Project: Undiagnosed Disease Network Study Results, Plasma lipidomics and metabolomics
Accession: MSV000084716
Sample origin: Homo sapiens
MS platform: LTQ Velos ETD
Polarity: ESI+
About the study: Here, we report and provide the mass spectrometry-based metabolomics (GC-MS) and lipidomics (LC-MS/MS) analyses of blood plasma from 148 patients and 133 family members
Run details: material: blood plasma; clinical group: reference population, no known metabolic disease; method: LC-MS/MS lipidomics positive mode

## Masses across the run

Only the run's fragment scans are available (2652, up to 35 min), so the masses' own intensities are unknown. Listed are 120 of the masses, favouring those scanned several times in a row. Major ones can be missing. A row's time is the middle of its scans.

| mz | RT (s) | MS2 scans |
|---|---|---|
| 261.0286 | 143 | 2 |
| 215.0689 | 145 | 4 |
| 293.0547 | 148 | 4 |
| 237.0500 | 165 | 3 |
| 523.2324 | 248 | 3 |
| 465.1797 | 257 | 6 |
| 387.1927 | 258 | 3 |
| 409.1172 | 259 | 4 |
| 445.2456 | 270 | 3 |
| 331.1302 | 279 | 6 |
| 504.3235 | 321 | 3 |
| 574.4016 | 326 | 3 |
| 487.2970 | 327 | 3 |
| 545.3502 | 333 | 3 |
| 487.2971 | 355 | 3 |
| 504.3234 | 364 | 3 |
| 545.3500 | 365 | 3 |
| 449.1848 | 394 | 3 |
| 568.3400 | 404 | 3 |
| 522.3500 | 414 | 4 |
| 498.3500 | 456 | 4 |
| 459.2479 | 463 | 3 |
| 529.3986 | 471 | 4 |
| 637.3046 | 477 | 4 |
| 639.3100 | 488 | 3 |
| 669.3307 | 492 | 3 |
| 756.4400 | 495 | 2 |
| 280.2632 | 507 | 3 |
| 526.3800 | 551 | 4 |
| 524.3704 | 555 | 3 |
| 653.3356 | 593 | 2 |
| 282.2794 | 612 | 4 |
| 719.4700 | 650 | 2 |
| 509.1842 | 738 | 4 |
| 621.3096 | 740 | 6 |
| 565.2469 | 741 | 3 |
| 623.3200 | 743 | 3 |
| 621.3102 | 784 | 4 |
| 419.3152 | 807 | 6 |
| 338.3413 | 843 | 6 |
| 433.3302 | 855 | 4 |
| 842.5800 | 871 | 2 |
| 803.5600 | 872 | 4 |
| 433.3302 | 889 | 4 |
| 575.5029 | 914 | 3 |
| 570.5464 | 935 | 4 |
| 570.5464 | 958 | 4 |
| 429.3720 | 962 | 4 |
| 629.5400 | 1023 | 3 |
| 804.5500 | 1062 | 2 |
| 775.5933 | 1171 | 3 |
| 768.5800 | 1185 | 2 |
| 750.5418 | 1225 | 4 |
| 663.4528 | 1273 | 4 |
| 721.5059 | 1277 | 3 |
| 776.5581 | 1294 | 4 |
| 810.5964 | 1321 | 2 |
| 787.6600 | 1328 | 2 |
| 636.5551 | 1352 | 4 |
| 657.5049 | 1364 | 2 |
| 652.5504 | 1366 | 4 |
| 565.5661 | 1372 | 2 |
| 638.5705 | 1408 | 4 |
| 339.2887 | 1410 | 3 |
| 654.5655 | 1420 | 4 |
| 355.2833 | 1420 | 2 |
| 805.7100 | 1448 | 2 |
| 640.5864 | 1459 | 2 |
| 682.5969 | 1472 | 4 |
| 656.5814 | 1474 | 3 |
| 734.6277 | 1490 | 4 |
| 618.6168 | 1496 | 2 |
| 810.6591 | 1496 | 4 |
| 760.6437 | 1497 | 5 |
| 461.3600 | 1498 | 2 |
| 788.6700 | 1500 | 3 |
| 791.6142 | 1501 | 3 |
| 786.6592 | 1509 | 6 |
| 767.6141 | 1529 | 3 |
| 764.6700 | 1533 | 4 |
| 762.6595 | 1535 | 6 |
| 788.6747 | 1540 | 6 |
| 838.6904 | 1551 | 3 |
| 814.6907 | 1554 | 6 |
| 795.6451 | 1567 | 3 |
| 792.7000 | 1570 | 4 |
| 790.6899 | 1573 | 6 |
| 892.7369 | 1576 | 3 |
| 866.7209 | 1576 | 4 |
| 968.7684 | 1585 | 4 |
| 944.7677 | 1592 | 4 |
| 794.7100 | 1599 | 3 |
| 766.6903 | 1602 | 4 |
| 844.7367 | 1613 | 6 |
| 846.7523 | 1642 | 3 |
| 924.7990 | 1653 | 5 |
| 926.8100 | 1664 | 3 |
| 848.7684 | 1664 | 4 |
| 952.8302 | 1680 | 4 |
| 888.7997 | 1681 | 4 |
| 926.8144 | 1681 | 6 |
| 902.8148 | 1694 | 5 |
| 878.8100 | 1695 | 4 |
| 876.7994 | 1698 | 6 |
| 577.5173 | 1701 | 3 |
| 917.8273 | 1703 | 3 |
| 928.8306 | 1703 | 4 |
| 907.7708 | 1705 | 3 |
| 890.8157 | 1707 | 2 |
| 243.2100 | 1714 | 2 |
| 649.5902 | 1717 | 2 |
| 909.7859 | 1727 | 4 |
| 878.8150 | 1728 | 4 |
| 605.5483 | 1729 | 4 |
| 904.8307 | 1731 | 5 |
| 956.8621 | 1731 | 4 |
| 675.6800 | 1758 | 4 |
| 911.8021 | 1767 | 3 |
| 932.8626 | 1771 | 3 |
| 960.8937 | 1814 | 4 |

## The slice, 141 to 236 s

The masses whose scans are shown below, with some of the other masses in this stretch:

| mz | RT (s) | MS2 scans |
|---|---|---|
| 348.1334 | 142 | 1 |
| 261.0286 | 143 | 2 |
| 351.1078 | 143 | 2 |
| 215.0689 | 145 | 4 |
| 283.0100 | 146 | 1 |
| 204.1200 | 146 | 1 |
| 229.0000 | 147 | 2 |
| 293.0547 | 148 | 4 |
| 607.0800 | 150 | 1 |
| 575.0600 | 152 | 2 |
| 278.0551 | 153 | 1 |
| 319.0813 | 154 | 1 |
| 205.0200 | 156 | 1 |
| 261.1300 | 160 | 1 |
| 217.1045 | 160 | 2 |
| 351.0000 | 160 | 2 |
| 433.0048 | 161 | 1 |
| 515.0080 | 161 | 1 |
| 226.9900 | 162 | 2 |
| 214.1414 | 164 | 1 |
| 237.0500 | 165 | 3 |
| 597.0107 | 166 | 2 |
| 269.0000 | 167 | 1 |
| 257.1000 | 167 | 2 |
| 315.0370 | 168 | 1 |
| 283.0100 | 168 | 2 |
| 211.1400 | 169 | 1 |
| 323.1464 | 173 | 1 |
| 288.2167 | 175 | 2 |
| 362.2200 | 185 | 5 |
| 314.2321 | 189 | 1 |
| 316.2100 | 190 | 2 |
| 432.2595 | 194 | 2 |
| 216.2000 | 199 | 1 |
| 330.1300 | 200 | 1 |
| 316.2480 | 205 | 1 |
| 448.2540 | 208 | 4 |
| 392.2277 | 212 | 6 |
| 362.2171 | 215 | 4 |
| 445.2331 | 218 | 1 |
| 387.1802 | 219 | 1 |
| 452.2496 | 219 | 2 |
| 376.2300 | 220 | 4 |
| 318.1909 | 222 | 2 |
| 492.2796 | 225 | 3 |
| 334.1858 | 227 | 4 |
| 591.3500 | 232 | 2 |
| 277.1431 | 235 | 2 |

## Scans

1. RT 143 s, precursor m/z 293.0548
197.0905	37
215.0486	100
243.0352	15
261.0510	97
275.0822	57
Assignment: Reads as inorganic or metal-containing ion. This scan alone may not settle the call. (p = 0.78)

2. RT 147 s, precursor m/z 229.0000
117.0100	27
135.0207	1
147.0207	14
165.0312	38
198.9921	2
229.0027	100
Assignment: Likely calcium adduct ion: CaC5H7N3O5+. (p = 0.56)

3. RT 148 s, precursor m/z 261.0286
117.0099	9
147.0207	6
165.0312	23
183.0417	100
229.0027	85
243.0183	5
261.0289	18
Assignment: Reads as metal adduct ion. (p = 0.72)

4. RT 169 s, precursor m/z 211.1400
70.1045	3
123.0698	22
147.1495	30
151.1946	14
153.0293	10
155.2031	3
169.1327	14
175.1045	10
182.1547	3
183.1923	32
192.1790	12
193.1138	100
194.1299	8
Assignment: By mass alone: 147.1495 C7H19N2O+. No confident formula. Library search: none.

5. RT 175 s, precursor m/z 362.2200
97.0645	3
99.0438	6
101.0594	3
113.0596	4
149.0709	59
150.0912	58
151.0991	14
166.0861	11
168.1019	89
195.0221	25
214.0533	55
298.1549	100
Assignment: By mass alone: 150.0912 C9H12NO+, 99.0438 C5H7O2+. No confident formula. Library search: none.

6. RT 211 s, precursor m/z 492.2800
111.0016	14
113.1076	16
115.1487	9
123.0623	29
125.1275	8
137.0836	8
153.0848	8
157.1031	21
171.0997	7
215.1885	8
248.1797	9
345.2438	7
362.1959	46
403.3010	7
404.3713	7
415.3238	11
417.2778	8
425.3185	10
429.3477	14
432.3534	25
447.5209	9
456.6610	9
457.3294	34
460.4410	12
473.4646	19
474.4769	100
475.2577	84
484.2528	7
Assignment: Ion formula C23H42NO10+; adduct and structure open. This scan alone may not settle the call.

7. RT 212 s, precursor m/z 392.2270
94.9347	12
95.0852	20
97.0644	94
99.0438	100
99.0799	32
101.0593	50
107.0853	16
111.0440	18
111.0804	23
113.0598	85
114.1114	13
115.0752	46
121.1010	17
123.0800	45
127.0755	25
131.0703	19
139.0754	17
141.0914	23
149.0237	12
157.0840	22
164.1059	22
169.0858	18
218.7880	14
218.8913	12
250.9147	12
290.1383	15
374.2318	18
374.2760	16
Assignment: Best ion formula, uncertain: C18H34NO8+. (p = 0.64).
Peak formulas, by exact mass:
m/z 290.1383 C16H20NO4+
m/z 169.0858 C9H13O3+
m/z 149.0237 C8H5O3+
m/z 141.0914 C8H13O2+
m/z 139.0754 C8H11O2+
m/z 131.0703 C6H11O3+
m/z 127.0755 C7H11O2+
m/z 123.0800 C8H11O+
m/z 121.1010 C9H13+
m/z 115.0752 C6H11O2+
m/z 113.0598 C6H9O2+
m/z 111.0804 C7H11O+
m/z 111.0440 C6H7O2+
m/z 107.0853 C8H11+
m/z 101.0593 C5H9O2+
m/z 99.0799 C6H11O+
m/z 99.0438 C5H7O2+
m/z 97.0644 C6H9O+
m/z 95.0852 C7H11+

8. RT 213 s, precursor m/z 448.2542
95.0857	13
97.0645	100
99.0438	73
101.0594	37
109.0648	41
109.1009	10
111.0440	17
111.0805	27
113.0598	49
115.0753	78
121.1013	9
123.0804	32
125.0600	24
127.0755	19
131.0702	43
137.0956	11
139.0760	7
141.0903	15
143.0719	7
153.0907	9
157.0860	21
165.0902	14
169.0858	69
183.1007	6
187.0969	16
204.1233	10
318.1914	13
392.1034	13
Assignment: Best ion formula, uncertain: C21H38NO9+. (p = 0.59).
Peak formulas, by exact mass:
m/z 318.1914 C15H28NO6+
m/z 204.1233 C9H18NO4+
m/z 187.0969 C9H15O4+
m/z 183.1007 C10H15O3+
m/z 169.0858 C9H13O3+
m/z 165.0902 C10H13O2+
m/z 157.0860 C8H13O3+
m/z 153.0907 C9H13O2+
m/z 141.0903 C8H13O2+
m/z 139.0760 C8H11O2+
m/z 137.0956 C9H13O+
m/z 131.0702 C6H11O3+
m/z 127.0755 C7H11O2+
m/z 125.0600 C7H9O2+
m/z 123.0804 C8H11O+
m/z 121.1013 C9H13+
m/z 115.0753 C6H11O2+
m/z 113.0598 C6H9O2+
m/z 111.0805 C7H11O+
m/z 111.0440 C6H7O2+
m/z 109.1009 C8H13+
m/z 109.0648 C7H9O+
m/z 101.0594 C5H9O2+
m/z 99.0438 C5H7O2+
m/z 97.0645 C6H9O+
m/z 95.0857 C7H11+

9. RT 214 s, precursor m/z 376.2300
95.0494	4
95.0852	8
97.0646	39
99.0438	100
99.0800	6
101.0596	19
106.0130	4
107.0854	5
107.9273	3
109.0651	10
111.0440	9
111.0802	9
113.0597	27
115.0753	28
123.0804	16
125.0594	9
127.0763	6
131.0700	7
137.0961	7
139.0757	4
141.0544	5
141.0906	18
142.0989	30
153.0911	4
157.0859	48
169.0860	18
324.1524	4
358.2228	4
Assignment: By mass alone: 157.0859 C8H13O3+, 141.0544 C7H9O3+, 137.0961 C9H13O+, 131.0700 C6H11O3+, 125.0594 C7H9O2+, 123.0804 C8H11O+, 115.0753 C6H11O2+, 113.0597 C6H9O2+, 111.0802 C7H11O+, 111.0440 C6H7O2+, 109.0651 C7H9O+, 107.0854 C8H11+, 101.0596 C5H9O2+, 99.0438 C5H7O2+, 97.0646 C6H9O+, 95.0852 C7H11+. Candidate ion formulas, none certain: C16H35NNaO7+, score 0.15. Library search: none.

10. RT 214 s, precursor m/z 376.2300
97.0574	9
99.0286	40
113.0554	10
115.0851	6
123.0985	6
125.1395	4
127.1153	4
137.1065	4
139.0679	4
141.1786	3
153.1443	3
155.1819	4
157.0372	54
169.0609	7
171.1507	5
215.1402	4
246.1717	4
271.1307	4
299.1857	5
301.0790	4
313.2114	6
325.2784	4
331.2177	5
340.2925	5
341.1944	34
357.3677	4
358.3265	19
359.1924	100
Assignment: Mass differences fit H2O + NH3 to 341.1944. By mass alone: 169.0609 C7H9N2O3+. No confident formula. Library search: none.

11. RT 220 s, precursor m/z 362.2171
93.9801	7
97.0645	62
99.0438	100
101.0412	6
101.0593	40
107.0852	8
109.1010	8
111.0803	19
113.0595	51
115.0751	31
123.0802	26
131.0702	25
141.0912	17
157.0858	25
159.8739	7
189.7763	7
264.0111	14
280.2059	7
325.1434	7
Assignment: Likely formula C17H28O7 ([M+NH4]+, ion C17H32NO7+). (p = 0.79).
Peak formulas, by exact mass:
m/z 157.0858 C8H13O3+
m/z 141.0912 C8H13O2+
m/z 131.0702 C6H11O3+
m/z 123.0802 C8H11O+
m/z 115.0751 C6H11O2+
m/z 113.0595 C6H9O2+
m/z 111.0803 C7H11O+
m/z 109.1010 C8H13+
m/z 107.0852 C8H11+
m/z 101.0593 C5H9O2+
m/z 99.0438 C5H7O2+
m/z 97.0645 C6H9O+

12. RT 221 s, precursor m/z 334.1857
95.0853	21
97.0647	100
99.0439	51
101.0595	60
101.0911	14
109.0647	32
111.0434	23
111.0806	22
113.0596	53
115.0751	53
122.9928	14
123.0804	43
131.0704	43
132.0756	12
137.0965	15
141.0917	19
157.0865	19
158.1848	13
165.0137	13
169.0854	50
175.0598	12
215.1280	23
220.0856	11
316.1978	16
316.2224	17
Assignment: Likely formula C15H24O7 ([M+NH4]+, ion C15H28NO7+). This scan alone may not settle the call. (p = 0.75).
Peak formulas, by exact mass:
m/z 215.1280 C11H19O4+
m/z 175.0598 C7H11O5+
m/z 169.0854 C9H13O3+
m/z 157.0865 C8H13O3+
m/z 141.0917 C8H13O2+
m/z 137.0965 C9H13O+
m/z 131.0704 C6H11O3+
m/z 123.0804 C8H11O+
m/z 115.0751 C6H11O2+
m/z 113.0596 C6H9O2+
m/z 111.0806 C7H11O+
m/z 111.0434 C6H7O2+
m/z 109.0647 C7H9O+
m/z 101.0595 C5H9O2+
m/z 99.0439 C5H7O2+
m/z 97.0647 C6H9O+
m/z 95.0853 C7H11+

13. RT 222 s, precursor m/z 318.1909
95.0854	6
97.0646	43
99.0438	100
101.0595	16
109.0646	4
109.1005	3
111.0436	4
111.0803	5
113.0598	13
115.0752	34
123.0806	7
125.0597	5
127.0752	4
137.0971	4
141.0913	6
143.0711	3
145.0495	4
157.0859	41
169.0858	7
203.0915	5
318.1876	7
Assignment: Likely formula C15H24O6 ([M+NH4]+, ion C15H28NO6+). (p = 0.88).
Peak formulas, by exact mass:
m/z 318.1876 precursor
m/z 203.0915 C9H15O5+
m/z 169.0858 C9H13O3+
m/z 157.0859 C8H13O3+
m/z 141.0913 C8H13O2+
m/z 127.0752 C7H11O2+
m/z 125.0597 C7H9O2+
m/z 123.0806 C8H11O+
m/z 115.0752 C6H11O2+
m/z 113.0598 C6H9O2+
m/z 111.0803 C7H11O+
m/z 111.0436 C6H7O2+
m/z 109.0646 C7H9O+
m/z 101.0595 C5H9O2+
m/z 99.0438 C5H7O2+
m/z 97.0646 C6H9O+
m/z 95.0854 C7H11+
Possible structures for C15H24O6 [M+NH4]+ (probability):
CC=COC1C(C2COC(C)(C)O2)OC2OC(C)(C)OC21: 0.11
something else: 0.89

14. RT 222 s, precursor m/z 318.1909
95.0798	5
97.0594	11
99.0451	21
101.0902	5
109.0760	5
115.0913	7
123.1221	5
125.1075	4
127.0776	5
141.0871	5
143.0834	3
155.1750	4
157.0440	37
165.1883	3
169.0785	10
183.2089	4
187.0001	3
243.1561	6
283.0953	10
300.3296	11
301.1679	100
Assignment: Best ion formula, uncertain: C15H28NO6+. This scan alone may not settle the call.

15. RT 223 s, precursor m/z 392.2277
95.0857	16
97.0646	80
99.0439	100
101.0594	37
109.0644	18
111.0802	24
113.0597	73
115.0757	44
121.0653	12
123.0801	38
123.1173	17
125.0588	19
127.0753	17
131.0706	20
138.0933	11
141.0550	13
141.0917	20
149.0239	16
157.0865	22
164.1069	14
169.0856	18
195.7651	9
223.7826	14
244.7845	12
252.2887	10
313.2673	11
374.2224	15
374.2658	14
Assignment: Best ion formula, uncertain: C18H34NO8+. (p = 0.64).
Peak formulas, by exact mass:
m/z 169.0856 C9H13O3+
m/z 164.1069 C10H14NO+
m/z 157.0865 C8H13O3+
m/z 149.0239 C8H5O3+
m/z 141.0917 C8H13O2+
m/z 141.0550 C7H9O3+
m/z 131.0706 C6H11O3+
m/z 127.0753 C7H11O2+
m/z 125.0588 C7H9O2+
m/z 123.1173 C9H15+
m/z 123.0801 C8H11O+
m/z 121.0653 C8H9O+
m/z 115.0757 C6H11O2+
m/z 113.0597 C6H9O2+
m/z 111.0802 C7H11O+
m/z 109.0644 C7H9O+
m/z 101.0594 C5H9O2+
m/z 99.0439 C5H7O2+
m/z 97.0646 C6H9O+
m/z 95.0857 C7H11+

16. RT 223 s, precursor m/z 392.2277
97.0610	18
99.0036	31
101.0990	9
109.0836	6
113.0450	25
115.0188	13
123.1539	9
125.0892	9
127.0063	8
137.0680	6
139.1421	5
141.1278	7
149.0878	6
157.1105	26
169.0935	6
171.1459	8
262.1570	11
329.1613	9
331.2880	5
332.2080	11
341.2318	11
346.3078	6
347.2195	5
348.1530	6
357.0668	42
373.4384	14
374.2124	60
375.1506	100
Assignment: Mass differences fit C2H4O2 to 332.2080. By mass alone: 141.1278 C9H17O+. No confident formula. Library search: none.

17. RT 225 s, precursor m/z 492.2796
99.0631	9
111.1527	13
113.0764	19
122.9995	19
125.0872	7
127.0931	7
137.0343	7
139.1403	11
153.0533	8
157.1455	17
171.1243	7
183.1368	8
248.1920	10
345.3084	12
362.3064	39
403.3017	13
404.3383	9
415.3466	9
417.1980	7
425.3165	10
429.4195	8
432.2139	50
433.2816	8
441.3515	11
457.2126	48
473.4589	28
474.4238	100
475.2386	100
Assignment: Ion formula C23H42NO10+; adduct and structure open. This scan alone may not settle the call.

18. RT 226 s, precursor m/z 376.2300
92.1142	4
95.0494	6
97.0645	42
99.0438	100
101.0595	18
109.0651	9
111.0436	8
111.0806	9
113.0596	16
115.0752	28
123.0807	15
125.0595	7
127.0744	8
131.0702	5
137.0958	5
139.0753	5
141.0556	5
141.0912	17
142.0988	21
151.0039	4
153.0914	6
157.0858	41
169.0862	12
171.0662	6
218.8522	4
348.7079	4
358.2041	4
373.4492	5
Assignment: Candidate ion formulas, none certain: C16H35NNaO7+, score 0.75. If right, neutral C16H35NO7, [M+Na]+. If C16H35NNaO7+: assigned ions: 169.0862 C9H13O3+, 157.0858 C8H13O3+, 153.0914 C9H13O2+, 141.0912 C8H13O2+, 139.0753 C8H11O2+, 137.0958 C9H13O+, 131.0702 C6H11O3+, 127.0744 C7H11O2+, 125.0595 C7H9O2+, 123.0807 C8H11O+, 115.0752 C6H11O2+, 113.0596 C6H9O2+, 111.0806 C7H11O+, 111.0436 C6H7O2+, 109.0651 C7H9O+, 101.0595 C5H9O2+, 99.0438 C5H7O2+, 97.0645 C6H9O+, 95.0494 C6H7O+. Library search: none.

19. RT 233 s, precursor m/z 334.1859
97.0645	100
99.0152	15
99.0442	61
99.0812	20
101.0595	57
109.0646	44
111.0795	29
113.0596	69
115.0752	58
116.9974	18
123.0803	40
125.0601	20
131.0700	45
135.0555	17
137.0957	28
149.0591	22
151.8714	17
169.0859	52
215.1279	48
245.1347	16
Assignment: Likely formula C15H24O7 ([M+NH4]+, ion C15H28NO7+). This scan alone may not settle the call. (p = 0.75).
Peak formulas, by exact mass:
m/z 215.1279 C11H19O4+
m/z 169.0859 C9H13O3+
m/z 149.0591 C9H9O2+
m/z 137.0957 C9H13O+
m/z 131.0700 C6H11O3+
m/z 125.0601 C7H9O2+
m/z 123.0803 C8H11O+
m/z 115.0752 C6H11O2+
m/z 113.0596 C6H9O2+
m/z 111.0795 C7H11O+
m/z 109.0646 C7H9O+
m/z 101.0595 C5H9O2+
m/z 99.0812 C6H11O+
m/z 99.0442 C5H7O2+
m/z 97.0645 C6H9O+

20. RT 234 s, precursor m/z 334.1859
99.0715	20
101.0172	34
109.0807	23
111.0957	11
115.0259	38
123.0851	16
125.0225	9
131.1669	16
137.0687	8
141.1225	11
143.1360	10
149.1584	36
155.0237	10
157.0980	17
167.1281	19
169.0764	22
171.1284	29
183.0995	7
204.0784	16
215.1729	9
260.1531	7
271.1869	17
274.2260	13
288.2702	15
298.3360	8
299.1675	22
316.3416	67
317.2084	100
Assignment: Ion formula C15H28NO7+; adduct and structure open. This scan alone may not settle the call. Some main peaks are unassigned, so the spectrum may be mixed.

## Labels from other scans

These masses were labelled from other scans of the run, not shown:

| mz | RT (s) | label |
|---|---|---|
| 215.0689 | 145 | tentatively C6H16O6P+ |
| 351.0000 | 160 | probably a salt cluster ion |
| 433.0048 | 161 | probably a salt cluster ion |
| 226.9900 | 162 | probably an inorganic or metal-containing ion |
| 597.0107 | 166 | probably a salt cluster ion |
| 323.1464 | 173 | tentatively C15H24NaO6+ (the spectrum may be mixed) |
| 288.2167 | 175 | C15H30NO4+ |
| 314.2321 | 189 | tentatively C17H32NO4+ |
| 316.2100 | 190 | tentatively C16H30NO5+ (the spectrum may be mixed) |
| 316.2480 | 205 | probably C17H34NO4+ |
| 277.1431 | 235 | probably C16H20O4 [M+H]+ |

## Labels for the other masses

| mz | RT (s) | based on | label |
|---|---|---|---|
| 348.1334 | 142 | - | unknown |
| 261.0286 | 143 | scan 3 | probably a metal adduct ion |
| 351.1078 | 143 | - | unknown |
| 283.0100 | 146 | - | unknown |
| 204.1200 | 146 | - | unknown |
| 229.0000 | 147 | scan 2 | probably a calcium adduct ion |
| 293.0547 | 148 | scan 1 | probably an inorganic or metal-containing ion |
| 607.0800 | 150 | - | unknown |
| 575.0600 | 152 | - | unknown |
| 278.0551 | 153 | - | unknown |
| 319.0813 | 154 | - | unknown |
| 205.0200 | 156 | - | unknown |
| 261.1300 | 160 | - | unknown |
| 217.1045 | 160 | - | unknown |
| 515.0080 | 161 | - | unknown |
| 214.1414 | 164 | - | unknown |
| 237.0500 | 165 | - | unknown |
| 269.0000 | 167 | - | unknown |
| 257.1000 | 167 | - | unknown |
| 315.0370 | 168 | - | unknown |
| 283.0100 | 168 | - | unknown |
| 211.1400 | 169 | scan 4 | unknown |
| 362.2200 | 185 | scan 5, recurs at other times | unknown (perhaps background, or a peak's tail) |
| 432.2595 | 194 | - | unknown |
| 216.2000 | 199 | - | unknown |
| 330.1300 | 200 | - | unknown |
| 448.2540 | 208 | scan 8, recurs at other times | tentatively C21H38NO9+ (perhaps background, or a peak's tail) |
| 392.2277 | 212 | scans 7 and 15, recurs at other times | tentatively C18H34NO8+ (perhaps background, or a peak's tail) |
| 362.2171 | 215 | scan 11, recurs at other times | probably C17H28O7 [M+NH4]+ (perhaps background, or a peak's tail) |
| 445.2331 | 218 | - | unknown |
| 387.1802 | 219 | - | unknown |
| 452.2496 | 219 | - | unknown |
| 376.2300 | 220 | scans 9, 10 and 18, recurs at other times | unknown (perhaps background, or a peak's tail) |
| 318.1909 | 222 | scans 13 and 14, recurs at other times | probably C15H24O6 [M+NH4]+ (perhaps background, or a peak's tail) |
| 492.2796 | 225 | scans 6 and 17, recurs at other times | probably C23H42NO10+ (perhaps background, or a peak's tail) |
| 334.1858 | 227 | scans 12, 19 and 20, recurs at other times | probably C15H24O7 [M+NH4]+ (perhaps background, or a peak's tail) |
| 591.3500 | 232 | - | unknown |